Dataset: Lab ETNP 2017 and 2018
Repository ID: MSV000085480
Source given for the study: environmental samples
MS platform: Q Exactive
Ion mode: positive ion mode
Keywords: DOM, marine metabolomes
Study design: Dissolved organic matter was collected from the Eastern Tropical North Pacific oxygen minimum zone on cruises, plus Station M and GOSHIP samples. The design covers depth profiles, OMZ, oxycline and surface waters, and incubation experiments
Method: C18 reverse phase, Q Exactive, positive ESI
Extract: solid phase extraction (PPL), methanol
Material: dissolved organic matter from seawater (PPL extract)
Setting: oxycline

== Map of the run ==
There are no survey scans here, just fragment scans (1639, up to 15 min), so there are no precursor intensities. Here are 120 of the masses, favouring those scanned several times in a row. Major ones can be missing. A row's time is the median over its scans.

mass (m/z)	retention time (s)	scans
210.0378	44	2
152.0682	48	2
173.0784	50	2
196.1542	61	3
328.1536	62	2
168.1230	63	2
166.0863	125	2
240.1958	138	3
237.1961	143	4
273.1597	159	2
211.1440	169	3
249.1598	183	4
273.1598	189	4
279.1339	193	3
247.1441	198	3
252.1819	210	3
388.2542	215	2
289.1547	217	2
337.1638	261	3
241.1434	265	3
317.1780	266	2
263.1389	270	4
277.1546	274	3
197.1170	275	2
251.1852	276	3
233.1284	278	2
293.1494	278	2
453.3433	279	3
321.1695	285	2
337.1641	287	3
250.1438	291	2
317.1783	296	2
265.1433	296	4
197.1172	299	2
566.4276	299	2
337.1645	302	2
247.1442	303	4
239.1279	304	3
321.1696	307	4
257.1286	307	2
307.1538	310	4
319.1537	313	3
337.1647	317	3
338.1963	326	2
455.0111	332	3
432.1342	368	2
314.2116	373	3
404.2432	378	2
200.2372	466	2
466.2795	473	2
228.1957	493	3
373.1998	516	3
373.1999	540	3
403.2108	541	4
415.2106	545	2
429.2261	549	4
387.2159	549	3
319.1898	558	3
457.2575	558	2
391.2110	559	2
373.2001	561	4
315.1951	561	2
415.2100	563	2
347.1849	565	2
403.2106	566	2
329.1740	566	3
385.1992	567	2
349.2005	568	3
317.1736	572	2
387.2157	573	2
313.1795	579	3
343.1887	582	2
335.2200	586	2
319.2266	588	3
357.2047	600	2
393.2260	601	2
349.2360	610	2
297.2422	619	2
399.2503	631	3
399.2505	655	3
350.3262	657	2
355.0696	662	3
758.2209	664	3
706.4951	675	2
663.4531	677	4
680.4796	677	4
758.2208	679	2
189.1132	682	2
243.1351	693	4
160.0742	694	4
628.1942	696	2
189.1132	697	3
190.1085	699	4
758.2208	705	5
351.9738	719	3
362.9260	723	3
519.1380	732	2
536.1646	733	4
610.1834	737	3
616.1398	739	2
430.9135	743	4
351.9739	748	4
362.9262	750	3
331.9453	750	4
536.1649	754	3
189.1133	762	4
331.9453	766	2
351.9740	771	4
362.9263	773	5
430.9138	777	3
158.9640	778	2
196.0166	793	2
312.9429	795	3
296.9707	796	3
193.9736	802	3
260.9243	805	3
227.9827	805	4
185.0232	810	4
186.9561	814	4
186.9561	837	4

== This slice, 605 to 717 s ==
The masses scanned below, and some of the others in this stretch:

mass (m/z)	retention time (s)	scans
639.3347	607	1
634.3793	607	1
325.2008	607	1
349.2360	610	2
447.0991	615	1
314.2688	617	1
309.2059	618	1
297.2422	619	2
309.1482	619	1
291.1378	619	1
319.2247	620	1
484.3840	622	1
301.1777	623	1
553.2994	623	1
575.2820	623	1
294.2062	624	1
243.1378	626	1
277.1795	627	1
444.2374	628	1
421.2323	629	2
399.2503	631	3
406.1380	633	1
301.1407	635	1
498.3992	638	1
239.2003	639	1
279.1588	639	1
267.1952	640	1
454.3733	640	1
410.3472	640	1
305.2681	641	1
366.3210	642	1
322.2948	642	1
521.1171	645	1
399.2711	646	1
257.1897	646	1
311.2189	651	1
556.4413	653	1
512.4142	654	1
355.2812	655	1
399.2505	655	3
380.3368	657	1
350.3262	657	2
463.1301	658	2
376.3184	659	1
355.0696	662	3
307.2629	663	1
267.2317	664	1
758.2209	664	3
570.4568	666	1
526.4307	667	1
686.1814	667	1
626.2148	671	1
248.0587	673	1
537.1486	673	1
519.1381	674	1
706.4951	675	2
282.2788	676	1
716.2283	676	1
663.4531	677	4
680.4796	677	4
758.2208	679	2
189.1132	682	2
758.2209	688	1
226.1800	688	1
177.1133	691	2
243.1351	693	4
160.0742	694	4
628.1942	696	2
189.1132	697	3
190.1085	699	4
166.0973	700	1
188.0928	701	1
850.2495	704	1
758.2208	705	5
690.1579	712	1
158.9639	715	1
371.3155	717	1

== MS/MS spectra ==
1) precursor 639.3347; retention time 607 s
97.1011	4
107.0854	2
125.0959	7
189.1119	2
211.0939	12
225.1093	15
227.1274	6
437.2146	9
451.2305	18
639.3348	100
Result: Ion C31H52NaO12+, likely [M+Na]+ of C31H52O12; structure open.
Peaks: 639.3348 = C31H52NaO12+ precursor | 451.2305 = C22H36NaO8+ | 437.2146 = C21H34NaO8+ | 227.1274 = C12H19O4+ | 225.1093 = C10H18NaO4+ | 211.0939 = C9H16NaO4+ | 189.1119 = C9H17O4+ | 125.0959 = C8H13O+ | 107.0854 = C8H11+ | 97.1011 = C7H13+

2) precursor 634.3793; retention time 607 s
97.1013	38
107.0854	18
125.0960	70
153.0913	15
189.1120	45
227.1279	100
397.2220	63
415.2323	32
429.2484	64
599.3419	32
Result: Appears at about the same time as scan 1, and together they fit one molecule, C31H52O12, as [M+Na]+ there and [M+NH4]+ here. The ion is then C31H56NO12+.
Peaks: 599.3419 = C31H51O11+ (loss of H2O + NH3) | 429.2484 = C22H37O8+ | 415.2323 = C21H35O8+ | 397.2220 = C21H33O7+ | 227.1279 = C12H19O4+ | 189.1120 = C9H17O4+ | 153.0913 = C9H13O2+ | 125.0960 = C8H13O+ | 107.0854 = C8H11+ | 97.1013 = C7H13+

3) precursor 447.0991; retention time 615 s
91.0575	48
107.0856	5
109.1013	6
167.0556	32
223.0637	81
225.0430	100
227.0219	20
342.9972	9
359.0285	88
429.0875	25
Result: Likely siloxane background ion.

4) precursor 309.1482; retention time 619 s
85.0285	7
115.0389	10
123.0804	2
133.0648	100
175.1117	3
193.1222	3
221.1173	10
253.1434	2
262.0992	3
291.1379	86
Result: The ion is C20H21O3+.
Peaks: 291.1379 = C20H19O2+ (loss of H2O) | 221.1173 = C13H17O3+ (loss of C7H4) | 133.0648 = C9H9O+ | 115.0389 = C5H7O3+ | 85.0285 = C4H5O2+

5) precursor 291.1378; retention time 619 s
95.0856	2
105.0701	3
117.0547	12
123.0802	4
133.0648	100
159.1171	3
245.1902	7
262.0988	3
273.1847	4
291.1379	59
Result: Best ion formula, uncertain: C20H19O2+.
Peaks: 291.1379 = C20H19O2+ precursor | 133.0648 = C9H9O+

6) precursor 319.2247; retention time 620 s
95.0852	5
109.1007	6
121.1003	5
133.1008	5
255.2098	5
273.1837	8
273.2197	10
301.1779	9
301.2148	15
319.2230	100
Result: Precursor loses H2O to 301.2148, CH2O2 to 273.2197, C2H6O to 273.1837, CH2O2 + H2O to 255.2098. Small ions: 133.1008 C10H13+, 109.1007 C8H13+, 95.0852 C7H11+.

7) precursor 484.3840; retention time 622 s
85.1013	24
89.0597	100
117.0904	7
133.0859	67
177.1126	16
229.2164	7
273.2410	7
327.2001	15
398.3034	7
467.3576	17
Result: [M+NH4]+ of C24H50O8; a weak lead is CCCCCCCCCCOCCOCCOCCOCCOCCOCCOCCO or something close to it.
Peaks: 467.3576 = C24H51O8+ (loss of NH3) | 327.2001 = C14H31O8+ | 229.2164 = C14H29O2+ | 177.1126 = C8H17O4+ | 133.0859 = C6H13O3+ | 117.0904 = C6H13O2+ | 89.0597 = C4H9O2+ | 85.1013 = C6H13+

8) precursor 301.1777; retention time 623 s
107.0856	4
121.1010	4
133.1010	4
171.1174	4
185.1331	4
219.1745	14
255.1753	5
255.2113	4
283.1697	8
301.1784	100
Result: Small ions: 133.1010 C10H13+, 121.1010 C9H13+, 107.0856 C8H11+.

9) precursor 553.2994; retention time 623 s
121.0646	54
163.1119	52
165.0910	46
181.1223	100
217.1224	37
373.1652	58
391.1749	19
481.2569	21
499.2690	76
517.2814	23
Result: Best ion formula, uncertain: C29H45O10+.
Peaks: 517.2814 = C29H41O8+ (loss of 2 H2O) | 499.2690 = C29H39O7+ (loss of 3 H2O) | 481.2569 = C29H37O6+ | 391.1749 = C21H27O7+ | 217.1224 = C14H17O2+ | 181.1223 = C11H17O2+ | 165.0910 = C10H13O2+ | 163.1119 = C11H15O+ | 121.0646 = C8H9O+

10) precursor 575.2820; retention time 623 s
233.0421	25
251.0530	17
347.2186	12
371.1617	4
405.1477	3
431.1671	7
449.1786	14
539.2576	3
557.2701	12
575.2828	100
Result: Ion C29H44NaO10+, likely [M+Na]+ of C29H44O10; structure open.
Peaks: 575.2828 = C29H44NaO10+ precursor | 557.2701 = C29H42NaO9+ (loss of H2O) | 449.1786 = C21H30NaO9+ | 431.1671 = C21H28NaO8+ | 347.2186 = C19H32NaO4+ | 251.0530 = C10H12NaO6+ | 233.0421 = C10H10NaO5+

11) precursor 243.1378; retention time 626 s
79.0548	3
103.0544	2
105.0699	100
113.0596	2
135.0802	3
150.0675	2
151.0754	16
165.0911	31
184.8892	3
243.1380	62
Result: The ion is C16H19O2+. Likely class: Stilbenes.
Peaks: 243.1380 = C16H19O2+ precursor | 165.0911 = C10H13O2+ (loss of C6H6) | 151.0754 = C9H11O2+ (loss of C7H8) | 105.0699 = C8H9+

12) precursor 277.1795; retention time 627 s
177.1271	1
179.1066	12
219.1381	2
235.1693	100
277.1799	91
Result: Ion C17H25O3+, likely [M+H]+ of C17H24O3; structure open.
Possible structures for C17H24O3 [M+H]+ (probability): (3,6-ditert-butyl-2-formylphenyl) acetate, CC(=O)Oc1c(C(C)(C)C)ccc(C(C)(C)C)c1C=O (0.09) | (2,6-ditert-butyl-4-formylphenyl) acetate, CC(=O)Oc1c(C(C)(C)C)cc(C=O)cc1C(C)(C)C (0.04) | CC(=O)OC=C1C=C(C(C)(C)C)C(=O)C(C(C)(C)C)=C1 (0.03) | none of these (0.84)
Peaks: 277.1799 = C17H25O3+ precursor | 235.1693 = C15H23O2+ (loss of C2H2O) | 179.1066 = C11H15O2+ (loss of C6H10O)

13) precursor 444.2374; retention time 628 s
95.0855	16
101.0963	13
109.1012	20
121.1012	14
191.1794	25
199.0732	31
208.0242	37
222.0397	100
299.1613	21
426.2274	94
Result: Ion C25H34NO6+, likely [M+H]+ of C25H33NO6; structure open.
Peaks: 426.2274 = C25H32NO5+ (loss of H2O) | 222.0397 = C10H8NO5+ | 208.0242 = C9H6NO5+ | 191.1794 = C14H23+ | 121.1012 = C9H13+ | 109.1012 = C8H13+ | 101.0963 = C6H13O+ | 95.0855 = C7H11+

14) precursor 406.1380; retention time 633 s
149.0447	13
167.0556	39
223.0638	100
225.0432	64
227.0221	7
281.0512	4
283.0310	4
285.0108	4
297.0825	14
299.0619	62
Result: Likely siloxane background ion.

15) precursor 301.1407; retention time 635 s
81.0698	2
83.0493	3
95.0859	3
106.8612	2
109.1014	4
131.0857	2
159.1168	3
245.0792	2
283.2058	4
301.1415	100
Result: Best ion formula, uncertain: C16H22NaO4+.
Possible structures for C16H22O4 [M+Na]+ (probability): CC1=CC2CCCC(=O)C23OC2OC(C)(C)OC2C3C1 (0.05) | CC1=CCC2C3OC(C)(C)OC3OC23C(=O)CCCC13 (0.05) | none of these (0.90)
Peaks: 301.1415 = C16H22NaO4+ precursor | 245.0792 = C12H14NaO4+ (loss of C4H8) | 159.1168 = C12H15+ | 131.0857 = C10H11+ | 109.1014 = C8H13+ | 95.0859 = C7H11+ | 83.0493 = C5H7O+ | 81.0698 = C6H9+

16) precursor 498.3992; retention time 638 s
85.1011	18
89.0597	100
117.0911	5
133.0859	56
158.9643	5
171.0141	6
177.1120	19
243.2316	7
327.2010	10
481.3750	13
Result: [M+NH4]+ of C25H52O8; a weak lead is CCCCCCCCCCCOCCOCCOCCOCCOCCOCCOCCO or something close to it. Likely class: Organooxygen compounds.
Peaks: 481.3750 = C25H53O8+ (loss of NH3) | 327.2010 = C14H31O8+ | 243.2316 = C15H31O2+ | 177.1120 = C8H17O4+ | 133.0859 = C6H13O3+ | 117.0911 = C6H13O2+ | 89.0597 = C4H9O2+ | 85.1011 = C6H13+

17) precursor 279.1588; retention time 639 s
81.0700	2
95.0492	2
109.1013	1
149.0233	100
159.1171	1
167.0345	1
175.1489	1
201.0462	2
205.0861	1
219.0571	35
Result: Likely Dibutyl phthalate, CCCCOC(=O)c1ccccc1C(=O)OCCCC or a close isomer (C16H22O4, [M+H]+). Likely class: Benzene and substituted derivatives.
Peaks: 149.0233 = C8H5O3+

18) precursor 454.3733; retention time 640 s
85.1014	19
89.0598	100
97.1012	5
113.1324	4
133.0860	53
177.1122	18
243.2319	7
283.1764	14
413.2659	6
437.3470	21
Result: [M+NH4]+ of C23H48O7; a weak lead is CCCCCCCCCCCOCCOCCOCCOCCOCCOCCO or something close to it. Likely class: Organooxygen compounds.
Peaks: 437.3470 = C23H49O7+ (loss of NH3) | 243.2319 = C15H31O2+ | 177.1122 = C8H17O4+ | 133.0860 = C6H13O3+ | 97.1012 = C7H13+ | 89.0598 = C4H9O2+ | 85.1014 = C6H13+

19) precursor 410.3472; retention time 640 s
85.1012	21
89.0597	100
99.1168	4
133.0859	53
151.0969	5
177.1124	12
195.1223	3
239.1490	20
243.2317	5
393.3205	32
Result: [M+NH4]+ of C21H44O6; a weak lead is 2-[2-[2-[2-(2-undecoxyethoxy)ethoxy]ethoxy]ethoxy]ethanol, CCCCCCCCCCCOCCOCCOCCOCCOCCO or something close to it. Likely class: Organooxygen compounds.
Peaks: 393.3205 = C21H45O6+ (loss of NH3) | 239.1490 = C10H23O6+ | 151.0969 = C6H15O4+ | 85.1012 = C6H13+

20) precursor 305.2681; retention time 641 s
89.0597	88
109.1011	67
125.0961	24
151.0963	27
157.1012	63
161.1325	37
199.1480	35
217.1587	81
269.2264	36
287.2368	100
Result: The ion is C17H37O4+.

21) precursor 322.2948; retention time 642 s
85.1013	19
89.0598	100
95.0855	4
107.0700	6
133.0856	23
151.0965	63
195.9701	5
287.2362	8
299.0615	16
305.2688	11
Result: [M+NH4]+ of C17H36O4; a weak lead is 2-[2-(2-undecoxyethoxy)ethoxy]ethanol, CCCCCCCCCCCOCCOCCOCCO or something close to it.
Peaks: 305.2688 = C17H37O4+ (loss of NH3) | 151.0965 = C6H15O4+ | 107.0700 = C4H11O3+ | 95.0855 = C7H11+ | 85.1013 = C6H13+

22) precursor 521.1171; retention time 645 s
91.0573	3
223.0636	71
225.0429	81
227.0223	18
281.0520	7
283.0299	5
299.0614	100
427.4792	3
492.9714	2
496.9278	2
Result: Likely siloxane background ion.

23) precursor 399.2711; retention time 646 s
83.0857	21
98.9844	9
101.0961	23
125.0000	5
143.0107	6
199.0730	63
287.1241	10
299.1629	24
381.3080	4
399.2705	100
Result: Small ions: 101.0961 C6H13O+, 83.0857 C6H11+.

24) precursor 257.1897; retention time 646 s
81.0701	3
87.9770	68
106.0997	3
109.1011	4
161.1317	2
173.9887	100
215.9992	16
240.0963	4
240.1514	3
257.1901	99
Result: The ion is C18H25O+. This scan alone may not settle the call. Much of the strong signal is not assigned to this ion.

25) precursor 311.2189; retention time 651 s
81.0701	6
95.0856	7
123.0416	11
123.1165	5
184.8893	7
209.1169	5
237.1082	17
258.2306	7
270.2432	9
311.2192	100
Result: Best ion formula, uncertain: C16H32NaO4+.

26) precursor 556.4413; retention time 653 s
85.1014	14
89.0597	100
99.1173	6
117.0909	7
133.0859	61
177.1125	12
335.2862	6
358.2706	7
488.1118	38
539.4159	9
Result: [M+NH4]+ of C28H58O9; a weak lead is Octaethylene glycol monododecyl ether, CCCCCCCCCCCCOCCOCCOCCOCCOCCOCCOCCOCCO or something close to it. Likely class: Organooxygen compounds.
Peaks: 539.4159 = C28H59O9+ (loss of NH3) | 177.1125 = C8H17O4+ | 133.0859 = C6H13O3+ | 117.0909 = C6H13O2+ | 99.1173 = C7H15+ | 89.0597 = C4H9O2+ | 85.1014 = C6H13+

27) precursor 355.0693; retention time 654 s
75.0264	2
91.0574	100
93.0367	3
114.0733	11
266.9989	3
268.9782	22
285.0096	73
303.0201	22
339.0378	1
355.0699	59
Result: Likely siloxane background ion.

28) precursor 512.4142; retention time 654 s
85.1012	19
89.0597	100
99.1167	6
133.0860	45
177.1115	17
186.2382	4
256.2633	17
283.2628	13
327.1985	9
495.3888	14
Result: [M+NH4]+ of C26H54O8; a weak lead is Dodecylheptaglycol, CCCCCCCCCCCCOCCOCCOCCOCCOCCOCCOCCO or something close to it. Likely class: Organooxygen compounds.
Peaks: 495.3888 = C26H55O8+ (loss of NH3) | 256.2633 = C16H34NO+ | 177.1115 = C8H17O4+ | 133.0860 = C6H13O3+ | 99.1167 = C7H15+ | 89.0597 = C4H9O2+ | 85.1012 = C6H13+

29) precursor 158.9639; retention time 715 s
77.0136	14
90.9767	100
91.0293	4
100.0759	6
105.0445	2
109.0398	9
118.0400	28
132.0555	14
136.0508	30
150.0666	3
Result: No annotation.

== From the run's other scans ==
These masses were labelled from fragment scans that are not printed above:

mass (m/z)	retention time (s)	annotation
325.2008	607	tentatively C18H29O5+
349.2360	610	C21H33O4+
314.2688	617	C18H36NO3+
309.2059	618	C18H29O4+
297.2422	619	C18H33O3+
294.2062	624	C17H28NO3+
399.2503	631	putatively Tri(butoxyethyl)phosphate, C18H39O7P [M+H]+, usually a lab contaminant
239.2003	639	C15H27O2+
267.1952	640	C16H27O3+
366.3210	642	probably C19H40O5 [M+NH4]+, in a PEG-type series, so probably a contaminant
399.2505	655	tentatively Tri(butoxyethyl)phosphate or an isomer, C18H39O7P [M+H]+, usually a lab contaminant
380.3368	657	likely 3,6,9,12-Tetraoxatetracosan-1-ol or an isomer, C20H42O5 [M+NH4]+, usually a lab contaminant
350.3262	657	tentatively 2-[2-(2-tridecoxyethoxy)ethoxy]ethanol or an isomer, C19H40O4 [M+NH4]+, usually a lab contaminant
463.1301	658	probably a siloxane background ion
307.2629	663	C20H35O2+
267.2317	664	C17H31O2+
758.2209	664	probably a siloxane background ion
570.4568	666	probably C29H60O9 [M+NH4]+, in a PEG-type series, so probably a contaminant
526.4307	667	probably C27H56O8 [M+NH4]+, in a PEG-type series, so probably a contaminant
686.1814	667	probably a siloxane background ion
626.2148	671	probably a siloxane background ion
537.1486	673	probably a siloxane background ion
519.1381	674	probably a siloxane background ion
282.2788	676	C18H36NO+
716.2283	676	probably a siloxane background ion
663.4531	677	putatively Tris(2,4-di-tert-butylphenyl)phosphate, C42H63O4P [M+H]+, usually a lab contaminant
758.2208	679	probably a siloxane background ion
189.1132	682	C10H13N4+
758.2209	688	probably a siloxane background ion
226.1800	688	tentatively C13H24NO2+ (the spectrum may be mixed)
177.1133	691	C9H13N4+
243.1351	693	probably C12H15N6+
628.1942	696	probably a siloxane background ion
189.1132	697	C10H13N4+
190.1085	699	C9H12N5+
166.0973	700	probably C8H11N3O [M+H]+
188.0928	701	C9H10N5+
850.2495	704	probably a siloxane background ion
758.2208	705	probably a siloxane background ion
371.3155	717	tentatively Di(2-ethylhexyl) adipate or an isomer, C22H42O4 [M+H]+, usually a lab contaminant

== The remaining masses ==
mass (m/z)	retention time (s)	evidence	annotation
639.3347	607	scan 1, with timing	probably [M+Na]+ of the molecule that gives 634.3793 (C31H52O12)
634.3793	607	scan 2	probably C31H52O12 [M+NH4]+
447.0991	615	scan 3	probably a siloxane background ion
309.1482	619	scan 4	C20H21O3+
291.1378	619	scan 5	tentatively C20H19O2+
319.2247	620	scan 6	unlabelled
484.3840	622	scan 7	tentatively CCCCCCCCCCOCCOCCOCCOCCOCCOCCOCCO or an isomer, C24H50O8 [M+NH4]+, usually a lab contaminant
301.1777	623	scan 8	unlabelled
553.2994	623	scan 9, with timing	probably [M+H]+ of the molecule that gives 575.2820 (C29H44O10)
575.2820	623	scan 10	probably C29H44O10 [M+Na]+
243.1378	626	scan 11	C16H19O2+
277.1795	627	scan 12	probably C17H24O3 [M+H]+
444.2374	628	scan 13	probably C25H33NO6 [M+H]+
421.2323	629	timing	probably [M+Na]+ of the molecule that gives 399.2503 (putatively Tri(butoxyethyl)phosphate), usually a lab contaminant
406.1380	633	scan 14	probably a siloxane background ion
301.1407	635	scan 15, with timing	probably [M+Na]+ of the molecule that gives 279.1588 (likely Dibutyl phthalate or an isomer), usually a lab contaminant
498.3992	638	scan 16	tentatively CCCCCCCCCCCOCCOCCOCCOCCOCCOCCOCCO or an isomer, C25H52O8 [M+NH4]+, usually a lab contaminant
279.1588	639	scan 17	likely Dibutyl phthalate or an isomer, C16H22O4 [M+H]+, usually a lab contaminant
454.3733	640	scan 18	tentatively CCCCCCCCCCCOCCOCCOCCOCCOCCOCCO or an isomer, C23H48O7 [M+NH4]+, usually a lab contaminant
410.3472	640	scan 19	tentatively 2-[2-[2-[2-(2-undecoxyethoxy)ethoxy]ethoxy]ethoxy]ethanol or an isomer, C21H44O6 [M+NH4]+, usually a lab contaminant
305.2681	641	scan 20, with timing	probably [M+H]+ of the molecule that gives 322.2948 (tentatively 2-[2-(2-undecoxyethoxy)ethoxy]ethanol or an isomer), usually a lab contaminant
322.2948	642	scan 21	tentatively 2-[2-(2-undecoxyethoxy)ethoxy]ethanol or an isomer, C17H36O4 [M+NH4]+, usually a lab contaminant
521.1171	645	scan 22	probably a siloxane background ion
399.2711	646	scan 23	unlabelled
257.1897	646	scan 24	probably C18H25O+ (the spectrum may be mixed)
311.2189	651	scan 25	tentatively C16H32NaO4+
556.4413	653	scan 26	tentatively Octaethylene glycol monododecyl ether or an isomer, C28H58O9 [M+NH4]+, usually a lab contaminant
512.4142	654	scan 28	tentatively Dodecylheptaglycol or an isomer, C26H54O8 [M+NH4]+, usually a lab contaminant
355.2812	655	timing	probably [M+Na]+ of the molecule that gives 350.3262 (tentatively 2-[2-(2-tridecoxyethoxy)ethoxy]ethanol or an isomer), usually a lab contaminant
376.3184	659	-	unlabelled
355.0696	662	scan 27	probably a siloxane background ion
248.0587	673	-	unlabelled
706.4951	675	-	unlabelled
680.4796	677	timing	probably [M+NH4]+ of the molecule that gives 663.4531 (putatively Tris(2,4-di-tert-butylphenyl)phosphate), usually a lab contaminant
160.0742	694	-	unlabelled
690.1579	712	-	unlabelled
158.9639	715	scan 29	unlabelled

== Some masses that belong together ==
- At 607 s, 2 masses probably come from one molecule, C31H52O12: 634.3793 [M+NH4]+ and 639.3347 [M+Na]+.
- At 623 s, 2 masses probably come from one molecule, C29H44O10: 575.2820 [M+Na]+ and 553.2994 [M+H]+.
- At 631 s, 2 masses probably come from one molecule, putatively Tri(butoxyethyl)phosphate (C18H39O7P), usually a lab contaminant: 399.2503 [M+H]+ and 421.2323 [M+Na]+.
- At 639 s, 2 masses probably come from one molecule, likely Dibutyl phthalate or an isomer (C16H22O4), usually a lab contaminant: 279.1588 [M+H]+ and 301.1407 [M+Na]+.
- At 642 s, 2 masses probably come from one molecule, tentatively 2-[2-(2-undecoxyethoxy)ethoxy]ethanol or an isomer (C17H36O4), usually a lab contaminant: 322.2948 [M+NH4]+ and 305.2681 [M+H]+.
- At 657 s, 2 masses probably come from one molecule, tentatively 2-[2-(2-tridecoxyethoxy)ethoxy]ethanol or an isomer (C19H40O4), usually a lab contaminant: 350.3262 [M+NH4]+ and 355.2812 [M+Na]+.
- At 677 s, 2 masses probably come from one molecule, putatively Tris(2,4-di-tert-butylphenyl)phosphate (C42H63O4P), usually a lab contaminant: 663.4531 [M+H]+ and 680.4796 [M+NH4]+.